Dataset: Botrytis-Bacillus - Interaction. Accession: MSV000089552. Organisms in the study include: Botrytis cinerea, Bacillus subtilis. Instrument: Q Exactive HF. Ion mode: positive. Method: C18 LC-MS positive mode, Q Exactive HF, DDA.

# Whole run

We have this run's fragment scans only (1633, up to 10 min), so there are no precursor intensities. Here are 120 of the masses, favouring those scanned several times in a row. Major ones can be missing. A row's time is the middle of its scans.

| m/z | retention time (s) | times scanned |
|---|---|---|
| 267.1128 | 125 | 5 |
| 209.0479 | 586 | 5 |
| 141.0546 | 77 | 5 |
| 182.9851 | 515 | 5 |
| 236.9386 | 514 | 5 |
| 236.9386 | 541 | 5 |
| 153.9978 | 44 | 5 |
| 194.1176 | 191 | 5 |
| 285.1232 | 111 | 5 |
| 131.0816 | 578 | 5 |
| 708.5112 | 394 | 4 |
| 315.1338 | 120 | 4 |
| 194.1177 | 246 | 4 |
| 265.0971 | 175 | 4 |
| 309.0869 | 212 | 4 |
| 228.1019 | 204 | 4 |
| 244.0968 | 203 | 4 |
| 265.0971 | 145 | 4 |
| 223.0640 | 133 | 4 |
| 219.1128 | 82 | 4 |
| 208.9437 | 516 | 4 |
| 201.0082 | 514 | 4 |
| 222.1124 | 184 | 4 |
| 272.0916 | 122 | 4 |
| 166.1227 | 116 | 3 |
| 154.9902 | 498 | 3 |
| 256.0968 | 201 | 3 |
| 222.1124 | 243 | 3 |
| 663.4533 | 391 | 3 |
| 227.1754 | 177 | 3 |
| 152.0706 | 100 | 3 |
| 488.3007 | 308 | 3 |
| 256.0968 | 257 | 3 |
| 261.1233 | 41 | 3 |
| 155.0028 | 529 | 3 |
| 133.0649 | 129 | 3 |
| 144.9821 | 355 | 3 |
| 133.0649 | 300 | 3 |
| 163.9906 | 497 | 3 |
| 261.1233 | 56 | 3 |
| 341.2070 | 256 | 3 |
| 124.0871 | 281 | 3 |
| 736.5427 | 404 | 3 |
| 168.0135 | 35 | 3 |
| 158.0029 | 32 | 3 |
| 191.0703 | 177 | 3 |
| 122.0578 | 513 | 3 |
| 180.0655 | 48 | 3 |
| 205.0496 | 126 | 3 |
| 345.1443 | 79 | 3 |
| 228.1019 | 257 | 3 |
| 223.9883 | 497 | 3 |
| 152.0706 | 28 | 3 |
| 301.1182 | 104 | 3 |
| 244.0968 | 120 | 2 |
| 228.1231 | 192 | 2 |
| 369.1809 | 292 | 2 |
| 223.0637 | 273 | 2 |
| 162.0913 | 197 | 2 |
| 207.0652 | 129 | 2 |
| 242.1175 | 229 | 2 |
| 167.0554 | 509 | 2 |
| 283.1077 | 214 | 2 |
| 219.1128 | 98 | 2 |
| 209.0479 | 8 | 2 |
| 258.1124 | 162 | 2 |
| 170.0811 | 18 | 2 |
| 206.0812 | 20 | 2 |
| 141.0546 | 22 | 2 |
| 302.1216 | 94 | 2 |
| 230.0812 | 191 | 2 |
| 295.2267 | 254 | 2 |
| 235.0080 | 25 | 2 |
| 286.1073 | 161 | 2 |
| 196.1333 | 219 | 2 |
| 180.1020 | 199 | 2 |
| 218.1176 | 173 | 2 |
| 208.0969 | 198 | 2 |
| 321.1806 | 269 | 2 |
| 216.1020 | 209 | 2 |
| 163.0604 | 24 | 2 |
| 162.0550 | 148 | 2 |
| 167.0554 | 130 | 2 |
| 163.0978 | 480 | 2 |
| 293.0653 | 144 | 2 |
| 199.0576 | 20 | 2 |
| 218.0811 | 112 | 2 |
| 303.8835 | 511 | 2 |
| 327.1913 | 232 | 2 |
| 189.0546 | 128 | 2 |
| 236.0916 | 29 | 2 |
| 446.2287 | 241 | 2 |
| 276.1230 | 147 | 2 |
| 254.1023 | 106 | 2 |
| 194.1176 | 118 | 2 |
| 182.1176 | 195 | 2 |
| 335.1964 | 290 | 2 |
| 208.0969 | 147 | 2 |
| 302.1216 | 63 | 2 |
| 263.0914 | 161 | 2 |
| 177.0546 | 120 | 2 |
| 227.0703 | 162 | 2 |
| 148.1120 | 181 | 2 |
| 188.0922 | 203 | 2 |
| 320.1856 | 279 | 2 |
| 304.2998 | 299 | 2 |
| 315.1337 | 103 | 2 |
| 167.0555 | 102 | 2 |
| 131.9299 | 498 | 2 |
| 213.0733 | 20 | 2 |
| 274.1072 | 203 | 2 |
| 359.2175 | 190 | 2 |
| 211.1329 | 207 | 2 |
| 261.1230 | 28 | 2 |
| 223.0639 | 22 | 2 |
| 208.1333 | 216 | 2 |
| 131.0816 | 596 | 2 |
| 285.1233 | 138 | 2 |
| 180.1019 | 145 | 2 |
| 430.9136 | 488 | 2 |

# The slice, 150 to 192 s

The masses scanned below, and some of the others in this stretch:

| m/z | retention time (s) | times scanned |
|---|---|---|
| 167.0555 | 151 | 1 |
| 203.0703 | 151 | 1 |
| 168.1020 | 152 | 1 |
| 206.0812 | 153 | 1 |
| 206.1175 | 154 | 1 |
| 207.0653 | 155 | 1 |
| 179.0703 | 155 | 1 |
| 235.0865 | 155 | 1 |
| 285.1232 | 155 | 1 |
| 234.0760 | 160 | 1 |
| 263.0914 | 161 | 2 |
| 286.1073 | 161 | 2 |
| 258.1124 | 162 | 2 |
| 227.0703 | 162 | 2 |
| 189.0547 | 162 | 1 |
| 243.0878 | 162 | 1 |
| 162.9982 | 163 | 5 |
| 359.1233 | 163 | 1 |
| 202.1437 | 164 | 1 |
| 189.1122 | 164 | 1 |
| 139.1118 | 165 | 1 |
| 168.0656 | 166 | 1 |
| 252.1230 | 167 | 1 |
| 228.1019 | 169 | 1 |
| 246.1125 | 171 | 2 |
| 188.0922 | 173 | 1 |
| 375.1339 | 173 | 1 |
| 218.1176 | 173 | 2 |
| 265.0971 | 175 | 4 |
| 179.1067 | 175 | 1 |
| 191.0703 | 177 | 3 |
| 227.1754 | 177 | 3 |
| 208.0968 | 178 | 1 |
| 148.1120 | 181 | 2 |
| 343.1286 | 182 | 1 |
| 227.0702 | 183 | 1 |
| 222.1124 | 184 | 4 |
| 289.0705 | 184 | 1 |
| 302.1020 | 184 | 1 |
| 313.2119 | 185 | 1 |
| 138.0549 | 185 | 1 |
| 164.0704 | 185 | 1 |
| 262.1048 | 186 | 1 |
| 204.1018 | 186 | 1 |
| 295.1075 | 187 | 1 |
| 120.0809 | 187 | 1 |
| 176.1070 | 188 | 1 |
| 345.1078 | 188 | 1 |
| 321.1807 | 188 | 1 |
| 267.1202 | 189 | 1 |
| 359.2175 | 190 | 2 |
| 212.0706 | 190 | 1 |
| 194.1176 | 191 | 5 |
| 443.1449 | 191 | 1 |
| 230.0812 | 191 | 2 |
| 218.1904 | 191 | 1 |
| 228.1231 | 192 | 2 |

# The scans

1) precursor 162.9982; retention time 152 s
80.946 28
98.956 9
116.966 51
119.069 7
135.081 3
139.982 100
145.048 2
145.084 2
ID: Likely inorganic or metal-containing ion.

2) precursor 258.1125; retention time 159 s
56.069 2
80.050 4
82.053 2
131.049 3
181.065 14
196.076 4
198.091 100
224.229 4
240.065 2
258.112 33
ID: The ion is C15H16NO3+.
Fragment ions:
258.112 C15H16NO3+ (precursor)
198.091 C13H12NO+ loss of C2H4O2
181.065 C13H9O+ loss of C2H7NO2

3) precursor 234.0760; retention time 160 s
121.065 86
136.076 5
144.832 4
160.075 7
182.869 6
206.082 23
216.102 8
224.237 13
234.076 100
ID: The ion is C12H12NO4+.
Fragment ions:
234.076 C12H12NO4+ (precursor)
206.082 C11H12NO3+ loss of CO
136.076 C8H10NO+ loss of C4H2O3
121.065 C8H9O+

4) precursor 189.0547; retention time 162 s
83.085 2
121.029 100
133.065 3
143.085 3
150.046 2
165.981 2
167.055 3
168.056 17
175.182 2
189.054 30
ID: The ion is C11H9O3+.
Fragment ions:
189.054 C11H9O3+ (precursor)
121.029 C7H5O2+ loss of C4H4O

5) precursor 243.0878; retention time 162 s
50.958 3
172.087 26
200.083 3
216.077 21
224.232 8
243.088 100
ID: [M+H]+ of C12H10N4O2; best candidate, uncertain: lumichrome, Cc1cc2nc3[nH]c(=O)[nH]c(=O)c3nc2cc1C.
Candidates for C12H10N4O2 [M+H]+, with the chance of each:
63% lumichrome, Cc1cc2nc3[nH]c(=O)[nH]c(=O)c3nc2cc1C
6% 7,9-dimethyl-1H-benzo[g]pteridine-2,4-dione, Cc1cc(C)c2nc3[nH]c(=O)[nH]c(=O)c3nc2c1
3% Cc1nc2cc3c(=O)[nH][nH]c(=O)c3cc2nc1C
3% 6,7-dimethyl-1H-benzo[g]pteridine-2,4-dione, Cc1ccc2nc3[nH]c(=O)[nH]c(=O)c3nc2c1C
25% not listed
Fragment ions:
243.088 C12H11N4O2+ (precursor)
216.077 C11H10N3O2+ loss of HCN
200.083 C11H10N3O+ loss of HNCO
172.087 C10H10N3+ loss of C2HNO2

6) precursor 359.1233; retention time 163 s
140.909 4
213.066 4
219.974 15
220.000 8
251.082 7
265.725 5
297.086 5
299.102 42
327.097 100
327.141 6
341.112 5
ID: Formula C19H19FN2O2S ([M+H]+), rings plus double bonds: 11. No structure assigned.
Fragment ions:
341.112 C19H18FN2OS+ loss of H2O
327.097 C18H16FN2OS+ loss of CH4O
299.102 C17H16FN2S+ loss of C2H4O2
297.086 C17H14FN2S+ loss of C2H6O2
251.082 C15H11N2O2+
213.066 C12H9N2O2+

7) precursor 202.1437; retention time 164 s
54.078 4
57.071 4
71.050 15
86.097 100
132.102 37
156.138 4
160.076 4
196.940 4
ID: C10H20NO3+; most likely C10H19NO3 as [M+H]+. No structure assigned.
Fragment ions:
156.138 C9H18NO+ loss of CH2O2
132.102 C6H14NO2+ loss of C4H6O
86.097 C5H12N+
71.050 C4H7O+
57.071 C4H9+

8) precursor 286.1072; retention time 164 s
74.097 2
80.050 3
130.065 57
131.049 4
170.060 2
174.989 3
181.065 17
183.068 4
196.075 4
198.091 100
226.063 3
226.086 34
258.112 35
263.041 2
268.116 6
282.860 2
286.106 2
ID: The ion is C16H16NO4+.
Fragment ions:
286.106 C16H16NO4+ (precursor)
258.112 C15H16NO3+ loss of CO
226.086 C14H12NO2+ loss of C2H4O2
198.091 C13H12NO+ loss of C3H4O3
196.075 C13H10NO+ loss of C3H6O3
181.065 C13H9O+
130.065 C9H8N+

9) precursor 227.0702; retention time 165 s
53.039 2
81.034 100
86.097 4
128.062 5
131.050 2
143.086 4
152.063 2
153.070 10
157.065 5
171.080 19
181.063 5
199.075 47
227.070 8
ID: The ion is C14H11O3+.
Fragment ions:
227.070 C14H11O3+ (precursor)
199.075 C13H11O2+ loss of CO
171.080 C12H11O+ loss of C2O2
157.065 C11H9O+ loss of C3H2O2
153.070 C12H9+ loss of C2H2O3
143.086 C11H11+ loss of C3O3
81.034 C5H5O+

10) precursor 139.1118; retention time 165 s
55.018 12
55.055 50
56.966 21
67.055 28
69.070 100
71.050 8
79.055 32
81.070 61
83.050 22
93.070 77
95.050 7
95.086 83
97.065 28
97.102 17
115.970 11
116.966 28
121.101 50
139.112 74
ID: The ion is C9H15O+.
Fragment ions:
139.112 C9H15O+ (precursor)
121.101 C9H13+ loss of H2O
97.102 C7H13+ loss of C2H2O
97.065 C6H9O+ loss of C3H6
95.086 C7H11+ loss of C2H4O
95.050 C6H7O+ loss of C3H8
93.070 C7H9+ loss of C2H6O
83.050 C5H7O+ loss of C4H8
81.070 C6H9+ loss of C3H6O
79.055 C6H7+ loss of C3H8O
71.050 C4H7O+ loss of C5H8
69.070 C5H9+ loss of C4H6O
67.055 C5H7+ loss of C4H8O
55.055 C4H7+ loss of C5H8O
55.018 C3H3O+ loss of C6H12

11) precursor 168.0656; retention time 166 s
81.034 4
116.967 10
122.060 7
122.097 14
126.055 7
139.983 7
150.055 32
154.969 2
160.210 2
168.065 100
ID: C8H10NO3+; most likely C8H9NO3 as [M+H]+. No structure assigned.
Fragment ions:
168.065 C8H10NO3+ (precursor)
150.055 C8H8NO2+ loss of H2O
126.055 C6H8NO2+ loss of C2H2O
122.060 C7H8NO+ loss of CH2O2
81.034 C5H5O+ loss of C3H5NO2

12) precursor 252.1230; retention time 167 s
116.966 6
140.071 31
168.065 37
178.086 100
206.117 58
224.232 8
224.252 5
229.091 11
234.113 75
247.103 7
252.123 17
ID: The ion is C13H18NO4+.
Fragment ions:
252.123 C13H18NO4+ (precursor)
234.113 C13H16NO3+ loss of H2O
206.117 C12H16NO2+ loss of CH2O2
178.086 C10H12NO2+ loss of C3H6O2
168.065 C8H10NO3+ loss of C5H8O
140.071 C7H10NO2+

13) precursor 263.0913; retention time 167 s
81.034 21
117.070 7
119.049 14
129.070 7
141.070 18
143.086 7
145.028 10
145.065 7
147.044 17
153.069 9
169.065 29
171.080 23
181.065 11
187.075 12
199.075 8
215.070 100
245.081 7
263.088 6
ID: The ion is C14H15O5+.
Fragment ions:
245.081 C14H13O4+ loss of H2O
215.070 C13H11O3+ loss of CH4O2
199.075 C13H11O2+ loss of CH2O2 + H2O
187.075 C12H11O2+ loss of C2H4O3
181.065 C13H9O+
171.080 C12H11O+ loss of C2H4O4
169.065 C12H9O+ loss of C2H6O4
153.069 C12H9+
147.044 C9H7O2+
145.065 C10H9O+
145.028 C9H5O2+
143.086 C11H11+
141.070 C11H9+
129.070 C10H9+
119.049 C8H7O+
117.070 C9H9+
81.034 C5H5O+

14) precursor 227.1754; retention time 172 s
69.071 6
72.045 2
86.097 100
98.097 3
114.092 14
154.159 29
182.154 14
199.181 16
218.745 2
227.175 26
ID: The ion is C12H23N2O2+.
Fragment ions:
227.175 C12H23N2O2+ (precursor)
199.181 C11H23N2O+ loss of CO
182.154 C11H20NO+ loss of CH3NO
154.159 C10H20N+ loss of C2H3NO2
114.092 C6H12NO+
86.097 C5H12N+
69.071 C5H9+

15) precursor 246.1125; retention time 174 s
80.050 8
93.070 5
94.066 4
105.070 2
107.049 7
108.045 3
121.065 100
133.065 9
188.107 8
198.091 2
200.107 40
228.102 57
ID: The ion is C14H16NO3+.
Fragment ions:
228.102 C14H14NO2+ loss of H2O
200.107 C13H14NO+ loss of CH2O2
188.107 C12H14NO+ loss of C2H2O2
133.065 C9H9O+
121.065 C8H9O+
107.049 C7H7O+
93.070 C7H9+
80.050 C5H6N+

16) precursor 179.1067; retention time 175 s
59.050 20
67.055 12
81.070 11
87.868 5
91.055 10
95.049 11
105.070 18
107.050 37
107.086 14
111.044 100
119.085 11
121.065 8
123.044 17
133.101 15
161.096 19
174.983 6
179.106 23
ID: The ion is C11H15O2+.
Fragment ions:
179.106 C11H15O2+ (precursor)
161.096 C11H13O+ loss of H2O
133.101 C10H13+ loss of CH2O2
123.044 C7H7O2+ loss of C4H8
121.065 C8H9O+ loss of C3H6O
119.085 C9H11+ loss of C2H4O2
111.044 C6H7O2+ loss of C5H8
107.086 C8H11+ loss of C3H4O2
107.050 C7H7O+ loss of C4H8O
105.070 C8H9+ loss of C3H6O2
95.049 C6H7O+ loss of C5H8O
91.055 C7H7+ loss of C4H8O2
81.070 C6H9+ loss of C5H6O2
67.055 C5H7+
59.050 C3H7O+

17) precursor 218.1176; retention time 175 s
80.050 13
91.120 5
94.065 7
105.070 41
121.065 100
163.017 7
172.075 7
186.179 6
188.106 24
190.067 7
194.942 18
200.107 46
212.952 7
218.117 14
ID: C13H16NO2+; most likely C13H15NO2 as [M+H]+. No structure assigned.
Candidates for C13H15NO2 [M+H]+, with the chance of each:
14% OCc1cccn1CCc1ccc(O)cc1 (in silico)
5% [4-[[3-(hydroxymethyl)pyrrol-1-yl]methyl]phenyl]methanol, OCc1ccc(Cn2ccc(CO)c2)cc1
81% not listed
Fragment ions:
218.117 C13H16NO2+ (precursor)
200.107 C13H14NO+ loss of H2O
188.106 C12H14NO+ loss of CH2O
172.075 C11H10NO+ loss of C2H6O
121.065 C8H9O+ loss of C5H7NO
105.070 C8H9+
94.065 C6H8N+
80.050 C5H6N+

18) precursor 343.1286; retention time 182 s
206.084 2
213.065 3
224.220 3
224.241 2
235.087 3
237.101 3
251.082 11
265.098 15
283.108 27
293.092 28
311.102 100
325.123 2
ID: C18H19N2O5+; most likely C18H18N2O5 as [M+H]+. No structure assigned.
Fragment ions:
311.102 C17H15N2O4+ loss of CH4O
293.092 C17H13N2O3+
283.108 C16H15N2O3+ loss of C2H4O2
265.098 C16H13N2O2+ loss of C2H6O3
251.082 C15H11N2O2+ loss of C3H8O3

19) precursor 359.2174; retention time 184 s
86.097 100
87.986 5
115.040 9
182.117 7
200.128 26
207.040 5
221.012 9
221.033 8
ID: C17H31N2O6+; most likely C17H30N2O6 as [M+H]+. No structure assigned.
Candidates for C17H30N2O6 [M+H]+, with the chance of each:
12% CCC(C)C(NC(=O)C(NC(=O)CCCC(=O)O)C(C)CC)C(=O)O (in silico)
88% not listed
Fragment ions:
200.128 C10H18NO3+
182.117 C10H16NO2+
115.040 C5H7O3+
86.097 C5H12N+

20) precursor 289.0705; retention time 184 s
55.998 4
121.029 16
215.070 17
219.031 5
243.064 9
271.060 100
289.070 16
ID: C15H13O6+; most likely C15H12O6 as [M+H]+. No structure assigned.
Fragment ions:
289.070 C15H13O6+ (precursor)
271.060 C15H11O5+ loss of H2O
215.070 C13H11O3+ loss of C2H2O3
121.029 C7H5O2+

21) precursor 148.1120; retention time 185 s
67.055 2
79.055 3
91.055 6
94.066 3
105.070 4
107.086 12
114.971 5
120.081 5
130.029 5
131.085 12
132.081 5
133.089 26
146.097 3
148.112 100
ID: The ion is C10H14N+.
Fragment ions:
148.112 C10H14N+ (precursor)
132.081 C9H10N+ loss of CH4
131.085 C10H11+ loss of NH3
120.081 C8H10N+ loss of C2H4
107.086 C8H11+ loss of C2H3N
105.070 C8H9+ loss of C2H5N
94.066 C6H8N+ loss of C4H6
91.055 C7H7+ loss of C3H7N
79.055 C6H7+ loss of C4H7N
67.055 C5H7+ loss of C5H7N

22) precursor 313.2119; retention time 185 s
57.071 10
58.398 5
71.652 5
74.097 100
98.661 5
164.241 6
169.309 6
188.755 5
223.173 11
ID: Tentative composition C16H29N2O4+.
Fragment ions:
74.097 C4H12N+
57.071 C4H9+

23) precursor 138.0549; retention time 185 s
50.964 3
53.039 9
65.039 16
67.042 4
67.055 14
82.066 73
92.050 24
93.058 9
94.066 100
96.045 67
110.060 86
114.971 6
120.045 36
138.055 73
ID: The ion is C7H8NO2+.
Fragment ions:
138.055 C7H8NO2+ (precursor)
120.045 C7H6NO+ loss of H2O
110.060 C6H8NO+ loss of CO
96.045 C5H6NO+ loss of C2H2O
94.066 C6H8N+ loss of CO2
92.050 C6H6N+ loss of CH2O2
82.066 C5H8N+ loss of C2O2
67.055 C5H7+ loss of C2HNO2
65.039 C5H5+ loss of C2H3NO2
53.039 C4H5+ loss of C3H3NO2

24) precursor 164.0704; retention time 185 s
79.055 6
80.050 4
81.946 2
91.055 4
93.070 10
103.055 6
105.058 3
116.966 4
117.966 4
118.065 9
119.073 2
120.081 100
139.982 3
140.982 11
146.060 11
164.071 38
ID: C9H10NO2+; most likely C9H9NO2 as [M+H]+. No structure assigned.
Fragment ions:
164.071 C9H10NO2+ (precursor)
146.060 C9H8NO+ loss of H2O
120.081 C8H10N+ loss of CO2
118.065 C8H8N+ loss of CH2O2
103.055 C8H7+ loss of CH3NO2
93.070 C7H9+ loss of C2HNO2
79.055 C6H7+ loss of C3H3NO2

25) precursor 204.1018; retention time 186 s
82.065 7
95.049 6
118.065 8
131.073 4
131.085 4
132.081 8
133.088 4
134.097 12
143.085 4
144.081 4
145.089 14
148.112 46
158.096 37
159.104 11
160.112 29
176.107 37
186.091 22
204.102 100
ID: The ion is C12H14NO2+.
Fragment ions:
204.102 C12H14NO2+ (precursor)
186.091 C12H12NO+ loss of H2O
176.107 C11H14NO+ loss of CO
160.112 C11H14N+ loss of CO2
159.104 C11H13N+•
158.096 C11H12N+ loss of CH2O2
148.112 C10H14N+ loss of C2O2
145.089 C10H11N+•
144.081 C10H10N+ loss of C2H4O2
143.085 C11H11+ loss of CH3NO2
134.097 C9H12N+ loss of C3H2O2
132.081 C9H10N+ loss of C3H4O2
131.085 C10H11+ loss of C2H3NO2
118.065 C8H8N+ loss of C4H6O2
95.049 C6H7O+
82.065 C5H8N+

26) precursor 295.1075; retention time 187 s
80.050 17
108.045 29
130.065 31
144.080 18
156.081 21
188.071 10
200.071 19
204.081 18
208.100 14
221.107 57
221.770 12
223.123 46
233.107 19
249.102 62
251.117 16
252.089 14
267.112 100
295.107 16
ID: C17H15N2O3+; most likely C17H14N2O3 as [M+H]+. No structure assigned.
Candidates for C17H14N2O3 [M+H]+, with the chance of each:
10% O=Cc1ccc2n1C(Cc1c[nH]c3ccccc13)C(=O)OC2
4% O=Cc1ccc2n1C(C(=O)O)Cc1c([nH]c3ccccc13)C2 (in silico)
86% not listed
Fragment ions:
295.107 C17H15N2O3+ (precursor)
267.112 C16H15N2O2+ loss of CO
252.089 C15H12N2O2+•
249.102 C16H13N2O+ loss of CH2O2
233.107 C16H13N2+ loss of CH2O3
223.123 C15H15N2+ loss of C2O3
221.107 C15H13N2+ loss of C2H2O3
208.100 C14H12N2+•
204.081 C15H10N+ loss of C2H5NO3
200.071 C12H10NO2+ loss of C5H5NO
188.071 C11H10NO2+
156.081 C11H10N+
144.080 C10H10N+
130.065 C9H8N+
108.045 C6H6NO+
80.050 C5H6N+

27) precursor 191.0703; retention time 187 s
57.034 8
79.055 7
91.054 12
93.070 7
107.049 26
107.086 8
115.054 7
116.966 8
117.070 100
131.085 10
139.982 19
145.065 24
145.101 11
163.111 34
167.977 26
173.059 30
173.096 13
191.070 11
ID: The ion is C11H11O3+.
Fragment ions:
191.070 C11H11O3+ (precursor)
173.059 C11H9O2+ loss of H2O
145.065 C10H9O+ loss of CH2O2
117.070 C9H9+ loss of C2H2O3
115.054 C9H7+ loss of C2H4O3
107.086 C8H11+ loss of C3O3
107.049 C7H7O+ loss of C4H4O2
93.070 C7H9+ loss of C4H2O3
91.054 C7H7+
79.055 C6H7+
57.034 C3H5O+

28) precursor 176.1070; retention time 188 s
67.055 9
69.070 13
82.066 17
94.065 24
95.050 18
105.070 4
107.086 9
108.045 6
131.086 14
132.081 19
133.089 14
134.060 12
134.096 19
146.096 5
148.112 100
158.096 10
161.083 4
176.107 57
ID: The ion is C11H14NO+.
Fragment ions:
176.107 C11H14NO+ (precursor)
158.096 C11H12N+ loss of H2O
148.112 C10H14N+ loss of CO
146.096 C10H12N+ loss of CH2O
134.096 C9H12N+ loss of C2H2O
134.060 C8H8NO+ loss of C3H6
132.081 C9H10N+ loss of C2H4O
131.086 C10H11+ loss of CH3NO
108.045 C6H6NO+ loss of C5H8
107.086 C8H11+ loss of C3H3NO
95.050 C6H7O+ loss of C5H7N
94.065 C6H8N+ loss of C5H6O
82.066 C5H8N+ loss of C6H6O
69.070 C5H9+
67.055 C5H7+

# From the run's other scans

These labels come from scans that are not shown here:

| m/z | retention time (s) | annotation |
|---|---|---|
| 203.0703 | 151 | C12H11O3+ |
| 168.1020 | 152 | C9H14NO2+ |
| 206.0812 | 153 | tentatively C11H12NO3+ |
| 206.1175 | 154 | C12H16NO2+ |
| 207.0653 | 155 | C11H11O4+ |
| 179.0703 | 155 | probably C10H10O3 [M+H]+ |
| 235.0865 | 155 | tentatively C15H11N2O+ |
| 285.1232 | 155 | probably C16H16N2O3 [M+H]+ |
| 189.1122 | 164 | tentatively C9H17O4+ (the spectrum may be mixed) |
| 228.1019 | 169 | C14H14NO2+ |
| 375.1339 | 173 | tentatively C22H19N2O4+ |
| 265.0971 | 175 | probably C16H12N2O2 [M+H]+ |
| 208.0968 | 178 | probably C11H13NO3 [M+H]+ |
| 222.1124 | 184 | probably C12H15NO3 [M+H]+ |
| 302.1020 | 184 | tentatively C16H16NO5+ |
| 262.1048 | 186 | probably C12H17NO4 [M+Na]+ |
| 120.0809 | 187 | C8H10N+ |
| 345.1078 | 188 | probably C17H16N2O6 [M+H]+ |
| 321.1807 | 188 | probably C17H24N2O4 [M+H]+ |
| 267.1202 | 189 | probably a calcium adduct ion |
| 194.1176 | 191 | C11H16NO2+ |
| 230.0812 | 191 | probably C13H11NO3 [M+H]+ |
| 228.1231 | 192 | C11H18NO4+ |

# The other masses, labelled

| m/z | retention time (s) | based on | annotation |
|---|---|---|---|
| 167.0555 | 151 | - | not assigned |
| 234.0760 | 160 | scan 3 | C12H12NO4+ |
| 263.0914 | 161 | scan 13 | C14H15O5+ |
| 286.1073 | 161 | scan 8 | C16H16NO4+ |
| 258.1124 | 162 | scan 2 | C15H16NO3+ |
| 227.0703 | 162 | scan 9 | C14H11O3+ |
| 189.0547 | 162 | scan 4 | C11H9O3+ |
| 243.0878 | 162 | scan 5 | tentatively lumichrome, C12H10N4O2 [M+H]+ |
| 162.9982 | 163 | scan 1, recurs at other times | probably an inorganic or metal-containing ion (perhaps background, or a peak's tail) |
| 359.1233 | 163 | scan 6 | probably C19H19FN2O2S [M+H]+ |
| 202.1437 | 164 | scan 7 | probably C10H19NO3 [M+H]+ |
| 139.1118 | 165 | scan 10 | C9H15O+ |
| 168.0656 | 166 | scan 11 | probably C8H9NO3 [M+H]+ |
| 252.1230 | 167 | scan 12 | C13H18NO4+ |
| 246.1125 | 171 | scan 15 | C14H16NO3+ |
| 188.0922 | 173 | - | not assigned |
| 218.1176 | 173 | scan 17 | probably C13H15NO2 [M+H]+ |
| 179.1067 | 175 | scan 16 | C11H15O2+ |
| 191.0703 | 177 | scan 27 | C11H11O3+ |
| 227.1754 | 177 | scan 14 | C12H23N2O2+ |
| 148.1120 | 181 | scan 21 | C10H14N+ |
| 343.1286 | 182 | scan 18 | probably C18H18N2O5 [M+H]+ |
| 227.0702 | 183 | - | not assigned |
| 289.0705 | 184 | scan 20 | probably C15H12O6 [M+H]+ |
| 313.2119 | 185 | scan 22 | tentatively C16H29N2O4+ |
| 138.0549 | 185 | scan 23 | C7H8NO2+ |
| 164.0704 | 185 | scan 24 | probably C9H9NO2 [M+H]+ |
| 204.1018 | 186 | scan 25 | C12H14NO2+ |
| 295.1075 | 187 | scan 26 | probably C17H14N2O3 [M+H]+ |
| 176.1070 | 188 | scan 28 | C11H14NO+ |
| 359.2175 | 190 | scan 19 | probably C17H30N2O6 [M+H]+ |
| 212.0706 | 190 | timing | probably [M+H-H2O]+ of the molecule that gives 230.0812 (C13H11NO3) |
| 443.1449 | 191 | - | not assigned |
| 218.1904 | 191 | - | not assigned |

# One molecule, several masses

- At 191 s, 2 masses probably come from one molecule, C13H11NO3: 230.0812 [M+H]+ and 212.0706 [M+H-H2O]+.